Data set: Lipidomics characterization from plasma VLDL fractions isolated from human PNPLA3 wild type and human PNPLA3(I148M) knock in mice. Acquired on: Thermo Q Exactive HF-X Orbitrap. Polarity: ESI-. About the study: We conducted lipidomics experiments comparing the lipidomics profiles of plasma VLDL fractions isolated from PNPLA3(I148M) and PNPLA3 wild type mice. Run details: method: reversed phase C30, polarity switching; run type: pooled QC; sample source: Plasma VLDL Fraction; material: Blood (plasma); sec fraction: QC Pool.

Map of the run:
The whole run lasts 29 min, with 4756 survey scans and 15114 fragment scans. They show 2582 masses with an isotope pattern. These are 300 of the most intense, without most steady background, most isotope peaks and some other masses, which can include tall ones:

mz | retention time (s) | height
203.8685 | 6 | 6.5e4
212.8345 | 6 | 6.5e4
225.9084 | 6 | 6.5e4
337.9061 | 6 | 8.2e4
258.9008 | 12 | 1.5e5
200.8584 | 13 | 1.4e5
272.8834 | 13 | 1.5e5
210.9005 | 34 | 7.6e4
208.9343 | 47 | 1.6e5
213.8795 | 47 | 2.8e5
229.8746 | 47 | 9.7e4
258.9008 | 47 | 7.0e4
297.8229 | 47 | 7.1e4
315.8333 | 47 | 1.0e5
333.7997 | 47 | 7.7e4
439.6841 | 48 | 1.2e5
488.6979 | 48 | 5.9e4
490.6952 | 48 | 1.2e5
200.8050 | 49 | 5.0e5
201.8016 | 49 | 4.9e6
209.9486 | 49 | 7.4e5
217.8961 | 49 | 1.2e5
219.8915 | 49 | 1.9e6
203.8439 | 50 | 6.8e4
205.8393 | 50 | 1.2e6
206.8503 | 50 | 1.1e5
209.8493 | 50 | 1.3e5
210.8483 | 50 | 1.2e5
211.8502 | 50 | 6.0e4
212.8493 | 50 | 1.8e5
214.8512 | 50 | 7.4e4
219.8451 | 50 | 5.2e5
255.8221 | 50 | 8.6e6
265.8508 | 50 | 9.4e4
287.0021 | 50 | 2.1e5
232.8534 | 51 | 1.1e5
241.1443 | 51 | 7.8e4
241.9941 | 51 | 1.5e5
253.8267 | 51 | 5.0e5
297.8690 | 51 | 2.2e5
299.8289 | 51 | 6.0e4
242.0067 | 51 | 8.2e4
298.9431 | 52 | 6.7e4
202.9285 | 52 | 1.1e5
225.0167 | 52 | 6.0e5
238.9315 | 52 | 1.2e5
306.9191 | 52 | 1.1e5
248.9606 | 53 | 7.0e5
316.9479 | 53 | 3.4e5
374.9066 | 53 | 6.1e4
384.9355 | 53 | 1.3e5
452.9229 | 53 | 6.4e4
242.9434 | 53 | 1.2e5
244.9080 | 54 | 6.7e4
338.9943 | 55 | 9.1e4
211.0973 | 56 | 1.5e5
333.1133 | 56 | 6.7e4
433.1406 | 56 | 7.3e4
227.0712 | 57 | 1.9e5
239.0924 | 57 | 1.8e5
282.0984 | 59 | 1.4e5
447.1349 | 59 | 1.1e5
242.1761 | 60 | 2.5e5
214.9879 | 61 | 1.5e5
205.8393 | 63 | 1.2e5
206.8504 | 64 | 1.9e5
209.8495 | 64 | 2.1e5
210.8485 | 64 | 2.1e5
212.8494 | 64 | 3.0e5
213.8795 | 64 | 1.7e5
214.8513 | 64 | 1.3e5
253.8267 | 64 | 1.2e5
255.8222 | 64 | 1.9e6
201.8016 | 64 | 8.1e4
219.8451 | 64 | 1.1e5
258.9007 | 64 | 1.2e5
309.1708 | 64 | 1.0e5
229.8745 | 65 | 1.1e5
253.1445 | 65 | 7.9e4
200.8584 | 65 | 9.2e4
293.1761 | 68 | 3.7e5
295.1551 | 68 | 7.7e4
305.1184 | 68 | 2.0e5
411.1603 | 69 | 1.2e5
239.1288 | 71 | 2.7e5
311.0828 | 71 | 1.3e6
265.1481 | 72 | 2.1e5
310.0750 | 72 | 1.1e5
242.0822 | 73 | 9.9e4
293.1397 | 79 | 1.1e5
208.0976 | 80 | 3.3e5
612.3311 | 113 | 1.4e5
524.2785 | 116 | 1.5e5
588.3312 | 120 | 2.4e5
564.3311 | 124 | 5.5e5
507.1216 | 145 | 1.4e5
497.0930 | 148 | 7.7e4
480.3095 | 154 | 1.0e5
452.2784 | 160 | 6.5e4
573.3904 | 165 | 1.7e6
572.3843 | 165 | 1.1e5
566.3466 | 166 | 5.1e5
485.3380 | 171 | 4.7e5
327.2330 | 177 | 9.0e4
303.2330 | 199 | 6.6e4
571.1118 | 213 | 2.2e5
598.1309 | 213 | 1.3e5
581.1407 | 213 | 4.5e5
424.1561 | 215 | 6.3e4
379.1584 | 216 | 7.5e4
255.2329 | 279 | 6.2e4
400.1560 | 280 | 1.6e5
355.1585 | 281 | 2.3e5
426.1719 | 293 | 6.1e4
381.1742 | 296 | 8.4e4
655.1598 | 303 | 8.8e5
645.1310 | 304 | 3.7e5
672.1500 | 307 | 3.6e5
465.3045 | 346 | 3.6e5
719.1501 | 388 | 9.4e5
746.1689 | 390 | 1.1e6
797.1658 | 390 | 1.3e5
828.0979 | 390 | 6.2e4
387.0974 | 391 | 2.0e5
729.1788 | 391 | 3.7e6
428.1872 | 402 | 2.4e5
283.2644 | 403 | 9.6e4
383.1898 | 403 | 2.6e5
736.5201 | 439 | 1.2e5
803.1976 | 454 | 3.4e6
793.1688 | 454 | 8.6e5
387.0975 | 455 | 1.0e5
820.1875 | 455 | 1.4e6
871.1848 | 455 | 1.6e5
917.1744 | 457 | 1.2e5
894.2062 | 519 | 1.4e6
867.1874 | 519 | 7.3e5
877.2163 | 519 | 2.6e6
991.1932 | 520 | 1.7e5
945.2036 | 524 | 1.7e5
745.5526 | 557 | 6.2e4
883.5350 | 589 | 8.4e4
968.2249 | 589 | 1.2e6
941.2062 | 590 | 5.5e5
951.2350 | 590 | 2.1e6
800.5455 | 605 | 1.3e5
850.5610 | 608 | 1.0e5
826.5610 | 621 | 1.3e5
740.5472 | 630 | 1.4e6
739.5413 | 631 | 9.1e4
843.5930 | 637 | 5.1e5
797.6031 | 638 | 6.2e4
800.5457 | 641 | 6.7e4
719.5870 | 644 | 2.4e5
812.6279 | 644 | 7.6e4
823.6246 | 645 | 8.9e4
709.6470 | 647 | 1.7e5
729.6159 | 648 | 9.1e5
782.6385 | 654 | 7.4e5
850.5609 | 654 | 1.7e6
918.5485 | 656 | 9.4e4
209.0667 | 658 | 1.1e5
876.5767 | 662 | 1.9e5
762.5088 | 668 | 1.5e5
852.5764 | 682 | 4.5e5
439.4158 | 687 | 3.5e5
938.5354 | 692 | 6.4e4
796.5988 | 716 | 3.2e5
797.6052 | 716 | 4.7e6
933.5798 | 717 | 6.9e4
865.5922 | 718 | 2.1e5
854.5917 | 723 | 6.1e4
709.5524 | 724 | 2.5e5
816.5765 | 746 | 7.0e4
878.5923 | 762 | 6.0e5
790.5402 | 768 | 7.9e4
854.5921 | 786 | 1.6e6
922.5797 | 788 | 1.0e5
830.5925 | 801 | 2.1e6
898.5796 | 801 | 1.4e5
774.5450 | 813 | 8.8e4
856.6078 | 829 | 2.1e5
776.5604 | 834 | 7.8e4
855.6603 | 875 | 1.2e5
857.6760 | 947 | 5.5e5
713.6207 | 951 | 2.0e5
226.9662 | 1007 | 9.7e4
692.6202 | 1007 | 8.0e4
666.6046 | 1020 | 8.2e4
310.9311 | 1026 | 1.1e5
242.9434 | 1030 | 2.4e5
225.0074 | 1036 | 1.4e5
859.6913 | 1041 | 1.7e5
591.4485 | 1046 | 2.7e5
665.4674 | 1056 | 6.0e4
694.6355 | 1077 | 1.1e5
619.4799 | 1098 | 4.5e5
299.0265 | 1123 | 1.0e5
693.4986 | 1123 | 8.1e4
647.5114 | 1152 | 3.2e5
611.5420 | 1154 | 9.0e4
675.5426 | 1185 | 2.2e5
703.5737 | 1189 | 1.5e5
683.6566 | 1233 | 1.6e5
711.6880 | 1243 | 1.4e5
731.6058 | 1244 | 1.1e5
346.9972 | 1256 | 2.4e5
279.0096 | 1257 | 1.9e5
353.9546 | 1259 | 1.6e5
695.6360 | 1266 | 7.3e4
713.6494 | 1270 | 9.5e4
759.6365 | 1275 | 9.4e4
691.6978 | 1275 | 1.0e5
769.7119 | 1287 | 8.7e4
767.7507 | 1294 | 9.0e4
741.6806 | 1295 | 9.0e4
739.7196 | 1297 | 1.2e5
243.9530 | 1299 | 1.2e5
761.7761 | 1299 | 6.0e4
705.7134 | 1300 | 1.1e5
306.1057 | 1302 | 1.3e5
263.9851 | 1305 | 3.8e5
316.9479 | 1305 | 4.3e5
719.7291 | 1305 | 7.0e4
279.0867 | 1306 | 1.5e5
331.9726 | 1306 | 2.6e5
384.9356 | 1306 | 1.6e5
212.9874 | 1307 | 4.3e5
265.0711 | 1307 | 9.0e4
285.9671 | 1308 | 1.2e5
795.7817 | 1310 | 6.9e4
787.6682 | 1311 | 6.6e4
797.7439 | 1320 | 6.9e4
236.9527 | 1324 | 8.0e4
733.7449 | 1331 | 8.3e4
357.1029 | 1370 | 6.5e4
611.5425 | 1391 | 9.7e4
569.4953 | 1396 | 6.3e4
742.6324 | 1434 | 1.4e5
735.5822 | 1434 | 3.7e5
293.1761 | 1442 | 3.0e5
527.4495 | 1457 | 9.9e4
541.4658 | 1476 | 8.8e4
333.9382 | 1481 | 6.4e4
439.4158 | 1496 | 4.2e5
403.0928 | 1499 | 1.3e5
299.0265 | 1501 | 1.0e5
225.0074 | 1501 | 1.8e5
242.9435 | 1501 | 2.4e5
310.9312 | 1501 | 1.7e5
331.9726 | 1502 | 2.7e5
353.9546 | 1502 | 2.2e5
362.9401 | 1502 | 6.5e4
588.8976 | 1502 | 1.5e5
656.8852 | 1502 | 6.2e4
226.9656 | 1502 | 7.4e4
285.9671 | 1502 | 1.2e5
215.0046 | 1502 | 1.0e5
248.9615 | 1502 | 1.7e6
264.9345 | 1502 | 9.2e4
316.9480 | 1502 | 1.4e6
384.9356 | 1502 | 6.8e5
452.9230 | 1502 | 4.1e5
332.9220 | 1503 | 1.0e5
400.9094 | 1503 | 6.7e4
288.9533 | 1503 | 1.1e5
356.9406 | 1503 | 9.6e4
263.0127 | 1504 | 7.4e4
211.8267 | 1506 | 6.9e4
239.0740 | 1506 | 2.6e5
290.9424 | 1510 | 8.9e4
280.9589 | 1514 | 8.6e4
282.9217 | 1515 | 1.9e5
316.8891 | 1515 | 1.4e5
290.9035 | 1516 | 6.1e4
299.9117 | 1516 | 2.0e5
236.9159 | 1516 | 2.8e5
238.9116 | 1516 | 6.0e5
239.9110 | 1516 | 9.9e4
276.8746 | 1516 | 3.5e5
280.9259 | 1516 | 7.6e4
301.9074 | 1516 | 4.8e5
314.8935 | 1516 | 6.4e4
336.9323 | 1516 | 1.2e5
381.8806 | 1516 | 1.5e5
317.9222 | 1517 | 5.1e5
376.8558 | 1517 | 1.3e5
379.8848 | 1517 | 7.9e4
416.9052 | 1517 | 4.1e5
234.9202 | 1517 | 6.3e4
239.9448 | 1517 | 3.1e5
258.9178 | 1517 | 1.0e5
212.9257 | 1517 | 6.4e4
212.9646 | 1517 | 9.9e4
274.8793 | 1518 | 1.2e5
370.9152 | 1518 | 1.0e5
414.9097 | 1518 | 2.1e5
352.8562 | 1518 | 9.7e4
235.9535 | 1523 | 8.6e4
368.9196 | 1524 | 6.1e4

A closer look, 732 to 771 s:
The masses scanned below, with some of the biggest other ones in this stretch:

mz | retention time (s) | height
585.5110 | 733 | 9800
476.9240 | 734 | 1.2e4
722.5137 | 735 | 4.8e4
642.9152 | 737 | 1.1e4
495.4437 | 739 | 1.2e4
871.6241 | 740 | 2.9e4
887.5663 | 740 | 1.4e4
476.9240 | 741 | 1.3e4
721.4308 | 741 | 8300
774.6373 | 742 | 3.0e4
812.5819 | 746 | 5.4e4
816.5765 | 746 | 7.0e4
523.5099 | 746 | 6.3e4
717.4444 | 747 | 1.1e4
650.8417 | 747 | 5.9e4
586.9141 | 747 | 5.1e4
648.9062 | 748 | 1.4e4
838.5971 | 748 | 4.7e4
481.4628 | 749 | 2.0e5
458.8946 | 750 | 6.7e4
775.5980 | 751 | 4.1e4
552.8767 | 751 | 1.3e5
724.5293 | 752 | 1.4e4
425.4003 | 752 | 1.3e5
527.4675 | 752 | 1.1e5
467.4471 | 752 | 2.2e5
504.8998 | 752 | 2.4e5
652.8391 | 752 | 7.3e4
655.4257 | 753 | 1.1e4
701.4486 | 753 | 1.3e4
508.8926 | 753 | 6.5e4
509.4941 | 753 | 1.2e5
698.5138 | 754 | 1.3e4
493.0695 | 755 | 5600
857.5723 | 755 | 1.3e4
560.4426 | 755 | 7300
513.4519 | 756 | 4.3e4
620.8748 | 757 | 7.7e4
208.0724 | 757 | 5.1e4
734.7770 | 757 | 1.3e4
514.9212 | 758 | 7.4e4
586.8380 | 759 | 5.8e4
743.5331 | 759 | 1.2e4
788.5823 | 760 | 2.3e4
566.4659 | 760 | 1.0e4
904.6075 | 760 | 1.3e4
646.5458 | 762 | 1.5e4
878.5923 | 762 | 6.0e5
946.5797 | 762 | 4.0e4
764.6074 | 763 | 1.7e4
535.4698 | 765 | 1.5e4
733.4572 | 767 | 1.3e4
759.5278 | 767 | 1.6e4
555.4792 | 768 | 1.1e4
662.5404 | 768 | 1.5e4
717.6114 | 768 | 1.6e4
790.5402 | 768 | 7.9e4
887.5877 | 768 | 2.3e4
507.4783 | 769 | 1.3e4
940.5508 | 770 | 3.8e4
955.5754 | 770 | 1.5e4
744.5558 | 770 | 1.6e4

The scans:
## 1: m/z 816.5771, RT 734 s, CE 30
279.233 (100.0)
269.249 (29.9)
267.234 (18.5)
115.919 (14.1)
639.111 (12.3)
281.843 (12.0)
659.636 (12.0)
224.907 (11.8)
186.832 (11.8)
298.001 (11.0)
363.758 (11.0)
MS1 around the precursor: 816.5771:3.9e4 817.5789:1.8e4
Fragment formulas: 279.233 C18H31O2-, 269.249 C17H33O2-. Ion formula probably C44H83NO10P-.

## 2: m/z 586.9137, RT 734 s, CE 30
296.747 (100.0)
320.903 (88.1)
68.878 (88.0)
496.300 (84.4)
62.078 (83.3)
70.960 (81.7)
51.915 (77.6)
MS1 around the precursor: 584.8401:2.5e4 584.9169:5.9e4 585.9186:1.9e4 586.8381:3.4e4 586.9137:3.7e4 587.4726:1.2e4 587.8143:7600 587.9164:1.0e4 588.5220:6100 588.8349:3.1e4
Likely inorganic or metal-containing ion.

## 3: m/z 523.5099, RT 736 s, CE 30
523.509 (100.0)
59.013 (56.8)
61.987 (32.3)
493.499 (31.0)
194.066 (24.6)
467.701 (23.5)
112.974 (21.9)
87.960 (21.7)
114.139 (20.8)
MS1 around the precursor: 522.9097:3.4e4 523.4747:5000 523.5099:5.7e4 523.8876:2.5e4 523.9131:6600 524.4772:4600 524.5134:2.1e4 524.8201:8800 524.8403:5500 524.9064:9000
Fragments: 493.499 C33H65O2-, 59.013 C2H3O2-. Ion formula probably C34H67O3-.

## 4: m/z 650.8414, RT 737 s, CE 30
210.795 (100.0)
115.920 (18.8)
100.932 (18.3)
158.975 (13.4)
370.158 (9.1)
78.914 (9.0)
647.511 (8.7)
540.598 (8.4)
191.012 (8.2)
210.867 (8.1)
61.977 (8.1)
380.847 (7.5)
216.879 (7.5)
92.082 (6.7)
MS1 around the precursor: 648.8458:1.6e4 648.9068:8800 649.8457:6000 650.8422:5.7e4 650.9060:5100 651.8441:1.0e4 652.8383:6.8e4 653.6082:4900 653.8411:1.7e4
Likely inorganic or metal-containing ion.

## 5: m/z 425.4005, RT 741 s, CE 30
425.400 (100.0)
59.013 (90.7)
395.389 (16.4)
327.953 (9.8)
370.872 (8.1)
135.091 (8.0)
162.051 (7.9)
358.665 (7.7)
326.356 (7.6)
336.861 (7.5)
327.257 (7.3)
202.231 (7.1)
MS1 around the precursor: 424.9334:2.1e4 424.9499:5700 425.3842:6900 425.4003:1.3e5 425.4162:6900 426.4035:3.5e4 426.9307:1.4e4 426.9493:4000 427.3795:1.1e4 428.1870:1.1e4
Neutral losses: CH2O to 395.389. The ion is C27H53O3-. This scan alone may not settle the call.

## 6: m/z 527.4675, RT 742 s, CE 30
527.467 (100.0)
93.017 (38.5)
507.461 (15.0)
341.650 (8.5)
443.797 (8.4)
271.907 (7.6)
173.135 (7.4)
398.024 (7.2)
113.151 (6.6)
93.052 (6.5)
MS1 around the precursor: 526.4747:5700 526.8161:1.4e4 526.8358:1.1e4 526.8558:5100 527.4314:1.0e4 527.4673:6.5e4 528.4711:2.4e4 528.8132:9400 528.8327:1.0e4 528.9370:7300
Ion formula probably C32H63O5-. Another ion of the same compound would help confirm this.

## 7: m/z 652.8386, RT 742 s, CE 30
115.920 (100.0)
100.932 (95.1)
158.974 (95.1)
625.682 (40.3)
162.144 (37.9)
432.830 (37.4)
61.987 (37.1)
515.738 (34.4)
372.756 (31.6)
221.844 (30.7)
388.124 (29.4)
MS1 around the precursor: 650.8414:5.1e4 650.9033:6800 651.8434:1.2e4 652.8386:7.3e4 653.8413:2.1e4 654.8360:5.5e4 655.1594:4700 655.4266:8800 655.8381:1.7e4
Likely inorganic or metal-containing ion.

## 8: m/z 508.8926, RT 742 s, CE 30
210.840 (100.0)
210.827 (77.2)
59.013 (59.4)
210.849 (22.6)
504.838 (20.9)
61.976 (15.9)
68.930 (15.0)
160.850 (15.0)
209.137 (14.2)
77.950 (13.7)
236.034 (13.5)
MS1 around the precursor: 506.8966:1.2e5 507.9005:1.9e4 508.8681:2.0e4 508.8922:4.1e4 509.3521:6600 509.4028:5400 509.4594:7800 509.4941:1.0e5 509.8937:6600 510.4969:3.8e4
Likely inorganic or metal-containing ion.

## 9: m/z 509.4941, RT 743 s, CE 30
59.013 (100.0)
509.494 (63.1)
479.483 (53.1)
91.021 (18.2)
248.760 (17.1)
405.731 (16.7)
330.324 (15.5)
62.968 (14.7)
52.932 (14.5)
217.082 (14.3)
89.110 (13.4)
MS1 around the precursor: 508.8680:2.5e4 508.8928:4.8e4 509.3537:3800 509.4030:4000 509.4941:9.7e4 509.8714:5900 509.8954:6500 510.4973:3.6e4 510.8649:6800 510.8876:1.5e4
Neutral losses: CH2O to 479.483. Ion formula probably C33H65O3-.

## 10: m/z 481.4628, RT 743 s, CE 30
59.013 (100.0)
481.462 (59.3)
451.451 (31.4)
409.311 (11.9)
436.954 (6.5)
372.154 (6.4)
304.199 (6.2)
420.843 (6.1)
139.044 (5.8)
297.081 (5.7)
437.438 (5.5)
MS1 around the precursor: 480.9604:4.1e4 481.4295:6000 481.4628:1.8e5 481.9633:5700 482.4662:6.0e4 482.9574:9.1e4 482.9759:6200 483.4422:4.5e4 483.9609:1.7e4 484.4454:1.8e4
Assigned product ions: 451.451 C30H59O2-, 59.013 C2H3O2-. The ion is C31H61O3-.

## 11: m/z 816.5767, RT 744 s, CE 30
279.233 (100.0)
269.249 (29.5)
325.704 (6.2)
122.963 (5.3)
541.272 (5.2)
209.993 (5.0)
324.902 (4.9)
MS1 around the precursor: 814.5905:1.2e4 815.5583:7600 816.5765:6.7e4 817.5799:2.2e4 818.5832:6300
Fragments: 279.233 C18H31O2-, 269.249 C17H33O2-. Ion formula probably C44H83NO10P-.

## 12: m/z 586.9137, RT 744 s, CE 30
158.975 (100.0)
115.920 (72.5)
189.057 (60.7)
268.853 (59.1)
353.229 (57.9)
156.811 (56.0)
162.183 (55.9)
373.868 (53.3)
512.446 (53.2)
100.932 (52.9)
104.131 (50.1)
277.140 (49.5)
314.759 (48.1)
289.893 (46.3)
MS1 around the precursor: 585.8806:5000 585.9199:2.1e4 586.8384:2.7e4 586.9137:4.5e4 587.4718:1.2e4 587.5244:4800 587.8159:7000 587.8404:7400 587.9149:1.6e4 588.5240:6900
Likely inorganic or metal-containing ion.

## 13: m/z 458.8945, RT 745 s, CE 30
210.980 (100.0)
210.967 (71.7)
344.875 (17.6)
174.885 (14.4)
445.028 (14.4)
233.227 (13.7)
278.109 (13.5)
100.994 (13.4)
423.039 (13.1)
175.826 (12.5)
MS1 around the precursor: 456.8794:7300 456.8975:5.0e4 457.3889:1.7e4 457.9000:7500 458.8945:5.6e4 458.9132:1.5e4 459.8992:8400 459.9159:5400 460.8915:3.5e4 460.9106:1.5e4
Likely inorganic or metal-containing ion.

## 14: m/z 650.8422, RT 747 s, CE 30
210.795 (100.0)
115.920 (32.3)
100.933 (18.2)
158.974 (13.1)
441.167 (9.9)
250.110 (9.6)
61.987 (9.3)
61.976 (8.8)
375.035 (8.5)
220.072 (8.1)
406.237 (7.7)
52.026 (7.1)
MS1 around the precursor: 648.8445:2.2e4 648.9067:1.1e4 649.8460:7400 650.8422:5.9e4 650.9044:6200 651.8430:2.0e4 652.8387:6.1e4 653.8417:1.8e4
Likely inorganic or metal-containing ion.

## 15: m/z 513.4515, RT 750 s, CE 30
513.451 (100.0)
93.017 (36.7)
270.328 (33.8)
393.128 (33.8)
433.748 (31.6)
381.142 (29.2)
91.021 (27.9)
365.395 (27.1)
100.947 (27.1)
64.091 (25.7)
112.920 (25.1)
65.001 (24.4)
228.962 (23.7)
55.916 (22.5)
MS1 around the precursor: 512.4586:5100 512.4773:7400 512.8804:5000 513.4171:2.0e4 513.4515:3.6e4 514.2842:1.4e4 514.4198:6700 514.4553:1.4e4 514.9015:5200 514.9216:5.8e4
Ion formula probably C31H61O5-. Another ion of the same compound would help confirm this. Some main peaks are unassigned, so the spectrum may be mixed.

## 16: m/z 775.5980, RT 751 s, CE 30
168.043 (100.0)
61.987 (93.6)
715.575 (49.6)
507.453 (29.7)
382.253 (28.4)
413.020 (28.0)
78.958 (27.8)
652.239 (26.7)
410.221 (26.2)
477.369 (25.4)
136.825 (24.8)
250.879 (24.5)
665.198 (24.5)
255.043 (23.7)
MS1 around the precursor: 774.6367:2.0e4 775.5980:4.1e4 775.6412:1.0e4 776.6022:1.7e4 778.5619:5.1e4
Fragments: 715.575 C40H80N2O6P-, 168.043 C4H11NO4P-. SM 36:1;O2, C41H83N2O6P, [M+HCOO]-; sphingomyelin by its class-specific fragments.

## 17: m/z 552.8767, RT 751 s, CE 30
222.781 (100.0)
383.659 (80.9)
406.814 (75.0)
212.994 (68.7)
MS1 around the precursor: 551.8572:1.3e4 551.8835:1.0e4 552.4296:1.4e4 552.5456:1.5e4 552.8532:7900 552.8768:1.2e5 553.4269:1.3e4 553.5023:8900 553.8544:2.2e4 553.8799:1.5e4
Likely inorganic or metal-containing ion.

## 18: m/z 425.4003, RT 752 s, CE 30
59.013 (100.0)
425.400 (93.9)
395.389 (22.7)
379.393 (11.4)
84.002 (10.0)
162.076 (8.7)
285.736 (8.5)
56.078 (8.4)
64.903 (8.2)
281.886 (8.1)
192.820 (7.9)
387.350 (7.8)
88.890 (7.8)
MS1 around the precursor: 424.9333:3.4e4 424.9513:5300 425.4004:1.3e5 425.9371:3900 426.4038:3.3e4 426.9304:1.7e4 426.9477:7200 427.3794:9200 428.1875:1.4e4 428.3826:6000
Neutral losses: CH2O to 395.389, CH2O2 to 379.393.

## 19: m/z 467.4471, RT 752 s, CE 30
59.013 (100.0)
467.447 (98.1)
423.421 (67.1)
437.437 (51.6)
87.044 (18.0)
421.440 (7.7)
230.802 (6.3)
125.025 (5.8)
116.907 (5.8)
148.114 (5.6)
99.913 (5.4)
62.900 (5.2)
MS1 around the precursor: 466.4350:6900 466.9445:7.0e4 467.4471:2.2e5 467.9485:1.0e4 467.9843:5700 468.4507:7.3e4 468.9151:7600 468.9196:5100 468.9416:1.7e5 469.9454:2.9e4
Fragments: 437.437 C29H57O2-, 423.421 C28H55O2-, 421.440 C29H57O-. The ion is C30H59O3-.

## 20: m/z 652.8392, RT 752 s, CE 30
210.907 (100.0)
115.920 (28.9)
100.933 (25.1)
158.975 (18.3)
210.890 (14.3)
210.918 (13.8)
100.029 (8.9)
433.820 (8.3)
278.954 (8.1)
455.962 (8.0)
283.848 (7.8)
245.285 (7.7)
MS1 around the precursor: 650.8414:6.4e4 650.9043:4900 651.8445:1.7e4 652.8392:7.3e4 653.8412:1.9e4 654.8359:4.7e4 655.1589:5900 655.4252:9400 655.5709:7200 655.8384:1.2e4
Likely inorganic or metal-containing ion.

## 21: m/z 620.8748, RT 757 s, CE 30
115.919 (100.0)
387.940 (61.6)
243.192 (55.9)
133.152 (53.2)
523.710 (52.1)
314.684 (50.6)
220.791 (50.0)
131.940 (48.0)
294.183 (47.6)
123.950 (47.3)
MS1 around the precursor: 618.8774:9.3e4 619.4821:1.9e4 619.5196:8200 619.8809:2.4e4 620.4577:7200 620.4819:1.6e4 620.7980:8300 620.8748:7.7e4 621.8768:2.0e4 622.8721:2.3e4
Likely inorganic or metal-containing ion.

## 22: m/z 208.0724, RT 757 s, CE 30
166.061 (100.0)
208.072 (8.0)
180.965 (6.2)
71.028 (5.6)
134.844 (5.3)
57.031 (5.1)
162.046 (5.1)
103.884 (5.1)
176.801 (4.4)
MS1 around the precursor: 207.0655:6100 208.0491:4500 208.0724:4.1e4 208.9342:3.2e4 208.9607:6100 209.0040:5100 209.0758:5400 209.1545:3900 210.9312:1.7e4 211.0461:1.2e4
Neutral losses: C2H2O to 166.061. Ranked ion formulas (unconfirmed): C9H10N3O3-, score 0.34.

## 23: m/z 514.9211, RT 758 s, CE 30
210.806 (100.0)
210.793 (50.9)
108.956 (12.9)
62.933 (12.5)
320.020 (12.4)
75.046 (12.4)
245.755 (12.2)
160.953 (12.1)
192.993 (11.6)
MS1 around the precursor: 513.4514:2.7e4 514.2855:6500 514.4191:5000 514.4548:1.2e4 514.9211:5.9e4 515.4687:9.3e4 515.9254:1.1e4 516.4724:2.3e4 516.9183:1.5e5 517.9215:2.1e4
Likely inorganic or metal-containing ion.

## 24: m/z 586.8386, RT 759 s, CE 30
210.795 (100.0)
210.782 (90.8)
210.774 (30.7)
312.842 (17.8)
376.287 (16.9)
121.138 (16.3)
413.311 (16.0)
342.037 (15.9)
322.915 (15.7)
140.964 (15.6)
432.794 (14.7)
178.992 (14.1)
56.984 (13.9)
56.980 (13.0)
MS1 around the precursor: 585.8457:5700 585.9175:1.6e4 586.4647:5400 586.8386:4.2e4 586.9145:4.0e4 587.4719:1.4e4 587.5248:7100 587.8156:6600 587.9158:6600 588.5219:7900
Likely inorganic or metal-containing ion. The spectrum may be mixed.

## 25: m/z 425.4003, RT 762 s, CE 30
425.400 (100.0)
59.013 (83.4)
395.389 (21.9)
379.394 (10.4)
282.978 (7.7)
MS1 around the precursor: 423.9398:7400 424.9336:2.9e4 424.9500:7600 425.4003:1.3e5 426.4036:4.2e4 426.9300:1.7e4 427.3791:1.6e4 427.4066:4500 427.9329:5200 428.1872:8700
Neutral losses: CH2O to 395.389, CH2O2 to 379.394. Fragment formulas: 395.389 C26H51O2-, 379.394 C26H51O-. The ion is C27H53O3-.

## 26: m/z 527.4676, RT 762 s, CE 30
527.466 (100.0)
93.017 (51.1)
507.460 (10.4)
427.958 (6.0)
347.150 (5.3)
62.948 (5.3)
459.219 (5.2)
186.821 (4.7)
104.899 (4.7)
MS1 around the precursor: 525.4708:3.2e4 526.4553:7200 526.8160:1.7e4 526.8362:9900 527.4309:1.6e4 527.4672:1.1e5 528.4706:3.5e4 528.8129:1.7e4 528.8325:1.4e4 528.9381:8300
Ion formula probably C32H63O5-. Another ion of the same compound would help confirm this.

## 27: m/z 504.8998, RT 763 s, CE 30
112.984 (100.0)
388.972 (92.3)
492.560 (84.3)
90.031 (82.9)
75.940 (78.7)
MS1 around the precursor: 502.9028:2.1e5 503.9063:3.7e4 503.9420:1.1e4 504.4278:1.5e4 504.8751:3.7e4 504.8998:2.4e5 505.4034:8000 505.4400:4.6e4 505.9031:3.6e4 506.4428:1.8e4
Likely inorganic or metal-containing ion.

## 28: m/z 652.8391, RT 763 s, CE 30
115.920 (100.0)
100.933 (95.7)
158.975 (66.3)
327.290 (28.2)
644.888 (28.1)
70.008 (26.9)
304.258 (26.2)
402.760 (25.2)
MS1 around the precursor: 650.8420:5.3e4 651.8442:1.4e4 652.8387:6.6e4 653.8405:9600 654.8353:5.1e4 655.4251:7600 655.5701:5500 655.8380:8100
Likely inorganic or metal-containing ion. This scan alone may not settle the call.

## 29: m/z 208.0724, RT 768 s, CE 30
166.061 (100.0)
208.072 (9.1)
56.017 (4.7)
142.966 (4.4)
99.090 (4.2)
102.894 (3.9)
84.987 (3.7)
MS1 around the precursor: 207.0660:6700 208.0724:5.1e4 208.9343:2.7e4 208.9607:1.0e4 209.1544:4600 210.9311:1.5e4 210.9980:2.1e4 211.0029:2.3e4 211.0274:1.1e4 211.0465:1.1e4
Neutral losses: C2H2O to 166.061. Ranked ion formulas (unconfirmed): C9H10N3O3-, score 0.09.

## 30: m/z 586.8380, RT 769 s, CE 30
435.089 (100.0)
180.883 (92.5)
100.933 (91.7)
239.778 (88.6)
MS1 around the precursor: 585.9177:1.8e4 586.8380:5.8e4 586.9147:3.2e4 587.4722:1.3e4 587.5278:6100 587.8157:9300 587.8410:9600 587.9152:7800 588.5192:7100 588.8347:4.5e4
Likely inorganic or metal-containing ion.

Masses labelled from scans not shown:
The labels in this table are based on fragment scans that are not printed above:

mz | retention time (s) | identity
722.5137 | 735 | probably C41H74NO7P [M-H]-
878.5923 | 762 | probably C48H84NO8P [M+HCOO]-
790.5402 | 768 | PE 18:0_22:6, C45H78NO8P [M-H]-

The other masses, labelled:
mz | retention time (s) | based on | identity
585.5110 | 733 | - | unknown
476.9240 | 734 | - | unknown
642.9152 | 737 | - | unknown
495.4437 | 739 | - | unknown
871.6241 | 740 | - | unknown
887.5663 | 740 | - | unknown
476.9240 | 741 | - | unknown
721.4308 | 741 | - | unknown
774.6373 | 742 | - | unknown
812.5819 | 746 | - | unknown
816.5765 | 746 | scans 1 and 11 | tentatively C44H83NO10P-
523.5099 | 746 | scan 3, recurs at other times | tentatively C34H67O3- (perhaps background, or a peak's tail)
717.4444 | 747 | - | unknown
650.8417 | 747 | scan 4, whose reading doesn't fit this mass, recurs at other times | unknown (perhaps background, or a peak's tail)
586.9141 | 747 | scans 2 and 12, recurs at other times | probably an inorganic or metal-containing ion (perhaps background, or a peak's tail)
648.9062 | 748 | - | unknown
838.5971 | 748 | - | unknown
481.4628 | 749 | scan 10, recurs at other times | C31H61O3- (perhaps background, or a peak's tail)
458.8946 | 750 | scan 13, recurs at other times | probably an inorganic or metal-containing ion (perhaps background, or a peak's tail)
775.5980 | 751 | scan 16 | SM 36:1;O2, C41H83N2O6P [M+HCOO]-
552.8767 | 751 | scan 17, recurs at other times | probably an inorganic or metal-containing ion (perhaps background, or a peak's tail)
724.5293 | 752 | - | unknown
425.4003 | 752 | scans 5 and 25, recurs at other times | probably C27H53O3- (perhaps background, or a peak's tail)
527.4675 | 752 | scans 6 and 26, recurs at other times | tentatively C32H63O5- (perhaps background, or a peak's tail)
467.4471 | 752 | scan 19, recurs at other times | C30H59O3- (perhaps background, or a peak's tail)
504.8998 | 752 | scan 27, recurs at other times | probably an inorganic or metal-containing ion (perhaps background, or a peak's tail)
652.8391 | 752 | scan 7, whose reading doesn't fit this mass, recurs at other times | unknown (perhaps background, or a peak's tail)
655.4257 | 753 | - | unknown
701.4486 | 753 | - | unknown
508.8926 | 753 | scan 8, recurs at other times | probably an inorganic or metal-containing ion (perhaps background, or a peak's tail)
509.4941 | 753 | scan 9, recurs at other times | tentatively C33H65O3- (perhaps background, or a peak's tail)
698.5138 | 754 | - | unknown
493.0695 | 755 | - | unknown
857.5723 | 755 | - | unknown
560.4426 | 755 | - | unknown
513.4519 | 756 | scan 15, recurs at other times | tentatively C31H61O5- (the spectrum may be mixed) (perhaps background, or a peak's tail)
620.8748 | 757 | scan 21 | probably an inorganic or metal-containing ion
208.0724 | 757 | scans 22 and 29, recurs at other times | unknown (perhaps background, or a peak's tail)
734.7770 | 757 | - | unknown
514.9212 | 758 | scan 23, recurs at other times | probably an inorganic or metal-containing ion (perhaps background, or a peak's tail)
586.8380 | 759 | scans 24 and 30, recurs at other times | probably an inorganic or metal-containing ion (perhaps background, or a peak's tail)
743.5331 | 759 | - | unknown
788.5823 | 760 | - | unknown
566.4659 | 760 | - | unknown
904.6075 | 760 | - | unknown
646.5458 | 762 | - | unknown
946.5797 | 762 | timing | probably [M+HCOO+HCOONa]- of the molecule that gives 878.5923 (C48H84NO8P)
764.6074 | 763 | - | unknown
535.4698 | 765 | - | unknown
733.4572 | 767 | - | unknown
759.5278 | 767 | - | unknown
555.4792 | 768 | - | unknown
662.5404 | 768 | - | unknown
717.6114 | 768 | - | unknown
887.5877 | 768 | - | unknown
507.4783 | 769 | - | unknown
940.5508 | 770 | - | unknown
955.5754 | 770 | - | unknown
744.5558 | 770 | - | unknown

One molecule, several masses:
- At 762 s, 2 masses probably come from one molecule, C48H84NO8P: 878.5923 [M+HCOO]- and 946.5797 [M+HCOO+HCOONa]-.